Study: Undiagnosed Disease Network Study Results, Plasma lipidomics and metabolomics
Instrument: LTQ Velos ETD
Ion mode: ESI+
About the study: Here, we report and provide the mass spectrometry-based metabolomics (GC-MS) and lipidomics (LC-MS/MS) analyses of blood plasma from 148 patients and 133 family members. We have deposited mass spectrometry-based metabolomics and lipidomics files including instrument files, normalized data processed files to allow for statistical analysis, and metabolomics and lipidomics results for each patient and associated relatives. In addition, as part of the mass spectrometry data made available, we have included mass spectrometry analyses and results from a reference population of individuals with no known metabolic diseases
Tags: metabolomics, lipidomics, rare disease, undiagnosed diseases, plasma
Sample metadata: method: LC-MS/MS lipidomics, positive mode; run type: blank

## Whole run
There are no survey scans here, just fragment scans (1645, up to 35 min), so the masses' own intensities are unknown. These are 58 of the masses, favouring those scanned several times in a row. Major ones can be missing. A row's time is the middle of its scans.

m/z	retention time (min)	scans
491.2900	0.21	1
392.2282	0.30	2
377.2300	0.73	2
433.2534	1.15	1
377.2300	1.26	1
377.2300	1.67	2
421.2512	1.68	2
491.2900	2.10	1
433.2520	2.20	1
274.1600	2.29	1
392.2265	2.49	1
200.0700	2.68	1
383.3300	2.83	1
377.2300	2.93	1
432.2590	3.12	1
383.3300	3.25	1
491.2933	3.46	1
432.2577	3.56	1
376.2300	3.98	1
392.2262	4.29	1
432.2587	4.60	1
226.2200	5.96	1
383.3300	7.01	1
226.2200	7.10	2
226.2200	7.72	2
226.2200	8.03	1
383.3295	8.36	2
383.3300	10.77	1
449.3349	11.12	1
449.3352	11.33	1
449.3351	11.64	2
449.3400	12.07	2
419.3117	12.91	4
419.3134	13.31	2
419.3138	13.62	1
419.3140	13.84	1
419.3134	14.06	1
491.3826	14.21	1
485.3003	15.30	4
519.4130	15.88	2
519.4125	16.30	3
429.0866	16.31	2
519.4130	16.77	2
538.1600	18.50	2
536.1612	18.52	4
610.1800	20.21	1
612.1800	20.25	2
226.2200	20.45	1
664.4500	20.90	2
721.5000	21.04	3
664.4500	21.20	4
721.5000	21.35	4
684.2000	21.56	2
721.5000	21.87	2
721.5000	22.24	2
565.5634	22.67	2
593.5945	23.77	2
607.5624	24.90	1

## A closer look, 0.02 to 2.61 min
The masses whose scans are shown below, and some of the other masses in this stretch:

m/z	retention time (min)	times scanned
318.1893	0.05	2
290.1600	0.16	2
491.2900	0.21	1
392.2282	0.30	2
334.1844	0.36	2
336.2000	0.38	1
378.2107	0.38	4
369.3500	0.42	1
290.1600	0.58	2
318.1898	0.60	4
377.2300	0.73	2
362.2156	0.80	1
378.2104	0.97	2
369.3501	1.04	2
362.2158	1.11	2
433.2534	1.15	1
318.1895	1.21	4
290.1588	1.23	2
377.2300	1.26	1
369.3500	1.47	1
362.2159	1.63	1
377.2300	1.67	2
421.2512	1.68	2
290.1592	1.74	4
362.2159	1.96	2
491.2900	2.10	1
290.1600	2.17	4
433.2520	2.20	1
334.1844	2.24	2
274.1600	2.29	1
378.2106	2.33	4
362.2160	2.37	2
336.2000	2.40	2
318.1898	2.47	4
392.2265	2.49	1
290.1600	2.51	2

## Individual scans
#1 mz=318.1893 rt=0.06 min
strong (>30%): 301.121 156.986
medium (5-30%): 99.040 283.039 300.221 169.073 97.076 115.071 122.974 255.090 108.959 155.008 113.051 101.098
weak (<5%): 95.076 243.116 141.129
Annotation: Composition C15H28NO6+; not identified further. This scan alone may not settle the call. Much of the strong signal is not assigned to this ion.

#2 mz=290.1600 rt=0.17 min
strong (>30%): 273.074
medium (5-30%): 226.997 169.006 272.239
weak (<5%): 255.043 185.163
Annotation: Tentative composition C14H20N5O2+. Much of the strong signal is not assigned to this ion.

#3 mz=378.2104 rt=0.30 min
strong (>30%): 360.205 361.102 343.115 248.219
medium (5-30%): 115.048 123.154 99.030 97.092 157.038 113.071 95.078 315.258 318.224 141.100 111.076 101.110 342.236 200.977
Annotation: Losses from the precursor: HCl to 342.236. Fragments with one fitting formula: 113.071 C5H9N2O+. Formula: undetermined. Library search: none.

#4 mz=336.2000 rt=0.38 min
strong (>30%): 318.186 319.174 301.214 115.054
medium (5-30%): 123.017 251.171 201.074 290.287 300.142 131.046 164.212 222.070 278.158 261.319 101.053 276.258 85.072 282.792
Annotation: Tentative composition C15H30NO7+. Another ion of the same compound would help confirm this.

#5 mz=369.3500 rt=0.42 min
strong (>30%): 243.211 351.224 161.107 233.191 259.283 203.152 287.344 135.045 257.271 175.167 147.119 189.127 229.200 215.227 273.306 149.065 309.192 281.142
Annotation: Composition C27H45+; not identified further. This scan alone may not settle the call. Much of the strong signal is not assigned to this ion.

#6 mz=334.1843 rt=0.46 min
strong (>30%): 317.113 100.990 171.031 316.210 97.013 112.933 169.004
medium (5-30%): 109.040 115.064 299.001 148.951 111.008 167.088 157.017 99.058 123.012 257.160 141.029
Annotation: Fragments with one fitting formula: 111.008 C5H3O3+. Formula: undetermined. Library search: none.

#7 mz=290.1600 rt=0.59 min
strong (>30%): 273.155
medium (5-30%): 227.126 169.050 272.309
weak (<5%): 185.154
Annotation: Composition C13H24NO6+; not identified further. This scan alone may not settle the call.
Peaks: 185.154 C11H21O2+ (C2H3NO4 lost)

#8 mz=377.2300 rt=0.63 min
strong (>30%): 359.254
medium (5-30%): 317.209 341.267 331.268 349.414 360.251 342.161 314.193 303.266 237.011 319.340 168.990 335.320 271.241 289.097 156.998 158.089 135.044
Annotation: Tentative composition C22H33O5+. This scan alone may not settle the call. Much of the strong signal is not assigned to this ion.

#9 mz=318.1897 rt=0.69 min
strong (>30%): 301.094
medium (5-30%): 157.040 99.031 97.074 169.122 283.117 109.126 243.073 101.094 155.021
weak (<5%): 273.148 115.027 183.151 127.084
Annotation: Composition C15H28NO6+; not identified further. This scan alone may not settle the call. Much of the strong signal is not assigned to this ion.

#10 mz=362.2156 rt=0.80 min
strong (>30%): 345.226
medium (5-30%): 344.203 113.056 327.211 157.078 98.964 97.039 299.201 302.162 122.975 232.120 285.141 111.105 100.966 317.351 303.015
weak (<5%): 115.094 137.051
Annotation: Tentative composition C17H32NO7+. This scan alone may not settle the call. Much of the strong signal is not assigned to this ion.

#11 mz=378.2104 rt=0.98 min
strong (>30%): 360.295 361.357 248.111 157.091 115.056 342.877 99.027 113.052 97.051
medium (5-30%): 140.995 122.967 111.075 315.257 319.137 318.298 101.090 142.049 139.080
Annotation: Tentative composition C17H32NO8+. This scan alone may not settle the call. Much of the strong signal is not assigned to this ion.

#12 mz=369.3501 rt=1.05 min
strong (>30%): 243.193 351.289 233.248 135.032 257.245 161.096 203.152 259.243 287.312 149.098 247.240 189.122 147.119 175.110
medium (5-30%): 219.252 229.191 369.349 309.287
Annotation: Composition C27H45+; not identified further. This scan alone may not settle the call. Much of the strong signal is not assigned to this ion.

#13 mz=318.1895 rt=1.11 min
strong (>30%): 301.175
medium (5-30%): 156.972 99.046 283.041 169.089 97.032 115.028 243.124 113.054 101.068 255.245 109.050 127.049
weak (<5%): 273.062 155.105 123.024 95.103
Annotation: Composition C15H28NO6+; not identified further. This scan alone may not settle the call. Much of the strong signal is not assigned to this ion.

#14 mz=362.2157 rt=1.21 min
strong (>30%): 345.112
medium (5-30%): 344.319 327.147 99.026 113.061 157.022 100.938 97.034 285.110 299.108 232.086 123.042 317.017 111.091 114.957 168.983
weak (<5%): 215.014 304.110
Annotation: Composition C17H32NO7+; not identified further. This scan alone may not settle the call. Much of the strong signal is not assigned to this ion.

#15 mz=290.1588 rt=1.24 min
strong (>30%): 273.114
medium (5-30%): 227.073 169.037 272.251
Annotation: Composition C13H24NO6+; not identified further. This scan alone may not settle the call. Much of the strong signal is not assigned to this ion.

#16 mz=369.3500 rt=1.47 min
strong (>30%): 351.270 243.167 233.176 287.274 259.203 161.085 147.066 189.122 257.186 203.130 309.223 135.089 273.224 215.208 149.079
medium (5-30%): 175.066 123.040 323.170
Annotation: Composition C27H45+; not identified further. This scan alone may not settle the call. Much of the strong signal is not assigned to this ion.

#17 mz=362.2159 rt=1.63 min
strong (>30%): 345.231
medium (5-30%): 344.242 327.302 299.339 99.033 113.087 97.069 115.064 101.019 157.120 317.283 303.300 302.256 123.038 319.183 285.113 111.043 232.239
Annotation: Composition C17H32NO7+; not identified further. This scan alone may not settle the call. Much of the strong signal is not assigned to this ion.

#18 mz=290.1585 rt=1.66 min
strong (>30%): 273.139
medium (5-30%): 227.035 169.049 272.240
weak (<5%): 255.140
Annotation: Tentative composition C13H24NO6+. This scan alone may not settle the call. Much of the strong signal is not assigned to this ion.

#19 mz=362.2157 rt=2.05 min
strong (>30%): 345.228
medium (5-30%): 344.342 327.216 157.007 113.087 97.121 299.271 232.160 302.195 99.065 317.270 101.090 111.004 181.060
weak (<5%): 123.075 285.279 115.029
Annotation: Tentative composition C17H32NO7+. This scan alone may not settle the call. Much of the strong signal is not assigned to this ion.

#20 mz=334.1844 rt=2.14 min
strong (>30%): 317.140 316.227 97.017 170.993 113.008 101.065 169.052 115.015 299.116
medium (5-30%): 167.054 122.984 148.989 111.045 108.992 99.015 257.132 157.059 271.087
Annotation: Composition C15H28NO7+; not identified further. This scan alone may not settle the call. Much of the strong signal is not assigned to this ion.

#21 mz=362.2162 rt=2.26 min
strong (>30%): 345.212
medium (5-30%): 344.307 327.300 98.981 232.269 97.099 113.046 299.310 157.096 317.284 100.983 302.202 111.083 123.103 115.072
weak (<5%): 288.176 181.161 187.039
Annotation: Composition C17H32NO7+; not identified further. This scan alone may not settle the call.

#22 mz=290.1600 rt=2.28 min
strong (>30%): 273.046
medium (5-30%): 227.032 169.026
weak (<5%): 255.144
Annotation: Composition C13H24NO6+; not identified further. This scan alone may not settle the call. Much of the strong signal is not assigned to this ion.

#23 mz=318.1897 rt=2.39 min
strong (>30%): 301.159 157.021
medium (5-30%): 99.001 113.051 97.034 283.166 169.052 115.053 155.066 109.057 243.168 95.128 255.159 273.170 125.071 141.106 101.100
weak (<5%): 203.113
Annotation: Composition C15H28NO6+; not identified further. This scan alone may not settle the call.

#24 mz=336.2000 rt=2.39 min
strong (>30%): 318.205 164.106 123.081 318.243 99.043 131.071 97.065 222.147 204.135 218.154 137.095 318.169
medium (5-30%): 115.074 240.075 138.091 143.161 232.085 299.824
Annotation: Tentative composition C15H30NO7+. Another ion of the same compound would help confirm this.
Peaks: 97.065 C6H9O+; 99.043 C5H7O2+; 123.081 C8H11O+; 131.071 C6H11O3+; 137.095 C9H13O+; 138.091 C8H12NO+; 164.106 C10H14NO+; 218.154 C14H20NO+

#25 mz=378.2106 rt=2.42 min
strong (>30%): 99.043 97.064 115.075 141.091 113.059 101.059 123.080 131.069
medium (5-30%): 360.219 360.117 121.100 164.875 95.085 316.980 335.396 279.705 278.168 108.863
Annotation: Fragments with one fitting formula: 95.085 C7H11+. Ranked ion formulas (unconfirmed): C17H32NO8+, score 0.30. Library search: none.

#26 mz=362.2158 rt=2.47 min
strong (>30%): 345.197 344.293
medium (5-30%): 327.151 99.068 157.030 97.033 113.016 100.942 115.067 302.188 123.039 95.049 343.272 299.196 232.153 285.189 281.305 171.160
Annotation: Composition C17H32NO7+; not identified further. This scan alone may not settle the call. Much of the strong signal is not assigned to this ion.

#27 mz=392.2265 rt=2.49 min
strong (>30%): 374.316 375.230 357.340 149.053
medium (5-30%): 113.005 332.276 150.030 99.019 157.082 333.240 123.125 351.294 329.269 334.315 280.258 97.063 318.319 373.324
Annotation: Tentative composition C18H34NO8+. This scan alone may not settle the call. Much of the strong signal is not assigned to this ion.

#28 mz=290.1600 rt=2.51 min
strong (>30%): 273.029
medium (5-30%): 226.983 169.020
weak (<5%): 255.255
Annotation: Composition C13H24NO6+; not identified further. This scan alone may not settle the call. Much of the strong signal is not assigned to this ion.

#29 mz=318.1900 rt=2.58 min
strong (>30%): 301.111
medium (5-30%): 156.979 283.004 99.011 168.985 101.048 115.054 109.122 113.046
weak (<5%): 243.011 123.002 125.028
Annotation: Composition C15H28NO6+; not identified further. This scan alone may not settle the call. Much of the strong signal is not assigned to this ion.

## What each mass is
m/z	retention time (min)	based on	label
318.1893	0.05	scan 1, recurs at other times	probably C15H28NO6+ (the spectrum may be mixed) (perhaps background, or a peak's tail)
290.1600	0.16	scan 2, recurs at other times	tentatively C14H20N5O2+ (the spectrum may be mixed) (perhaps background, or a peak's tail)
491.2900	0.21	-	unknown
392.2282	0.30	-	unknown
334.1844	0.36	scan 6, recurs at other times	unknown (perhaps background, or a peak's tail)
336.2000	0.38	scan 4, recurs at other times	tentatively C15H30NO7+ (perhaps background, or a peak's tail)
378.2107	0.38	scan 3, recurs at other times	unknown (perhaps background, or a peak's tail)
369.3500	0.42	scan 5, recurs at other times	probably C27H45+ (the spectrum may be mixed) (perhaps background, or a peak's tail)
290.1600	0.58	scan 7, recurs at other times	probably C13H24NO6+ (perhaps background, or a peak's tail)
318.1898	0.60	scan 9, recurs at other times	probably C15H28NO6+ (the spectrum may be mixed) (perhaps background, or a peak's tail)
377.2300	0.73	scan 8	tentatively C22H33O5+ (the spectrum may be mixed)
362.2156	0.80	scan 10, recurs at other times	tentatively C17H32NO7+ (the spectrum may be mixed) (perhaps background, or a peak's tail)
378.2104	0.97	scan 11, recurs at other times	tentatively C17H32NO8+ (the spectrum may be mixed) (perhaps background, or a peak's tail)
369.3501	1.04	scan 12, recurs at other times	probably C27H45+ (the spectrum may be mixed) (perhaps background, or a peak's tail)
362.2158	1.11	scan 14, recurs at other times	probably C17H32NO7+ (the spectrum may be mixed) (perhaps background, or a peak's tail)
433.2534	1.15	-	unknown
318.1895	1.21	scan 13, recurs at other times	probably C15H28NO6+ (the spectrum may be mixed) (perhaps background, or a peak's tail)
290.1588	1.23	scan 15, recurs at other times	probably C13H24NO6+ (the spectrum may be mixed) (perhaps background, or a peak's tail)
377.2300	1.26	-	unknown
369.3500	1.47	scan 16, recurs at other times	probably C27H45+ (the spectrum may be mixed) (perhaps background, or a peak's tail)
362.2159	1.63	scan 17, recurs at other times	probably C17H32NO7+ (the spectrum may be mixed) (perhaps background, or a peak's tail)
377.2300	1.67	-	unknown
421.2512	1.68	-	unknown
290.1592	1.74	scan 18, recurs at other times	tentatively C13H24NO6+ (the spectrum may be mixed) (perhaps background, or a peak's tail)
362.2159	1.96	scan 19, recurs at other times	tentatively C17H32NO7+ (the spectrum may be mixed) (perhaps background, or a peak's tail)
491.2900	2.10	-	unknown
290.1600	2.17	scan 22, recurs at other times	probably C13H24NO6+ (the spectrum may be mixed) (perhaps background, or a peak's tail)
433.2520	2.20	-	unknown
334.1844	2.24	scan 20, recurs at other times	probably C15H28NO7+ (the spectrum may be mixed) (perhaps background, or a peak's tail)
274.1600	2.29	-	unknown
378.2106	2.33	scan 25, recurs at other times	unknown (perhaps background, or a peak's tail)
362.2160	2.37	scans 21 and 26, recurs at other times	probably C17H32NO7+ (perhaps background, or a peak's tail)
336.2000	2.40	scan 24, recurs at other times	tentatively C15H30NO7+ (perhaps background, or a peak's tail)
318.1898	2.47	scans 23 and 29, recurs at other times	probably C15H28NO6+ (perhaps background, or a peak's tail)
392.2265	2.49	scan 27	tentatively C18H34NO8+ (the spectrum may be mixed)
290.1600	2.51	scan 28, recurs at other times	probably C13H24NO6+ (the spectrum may be mixed) (perhaps background, or a peak's tail)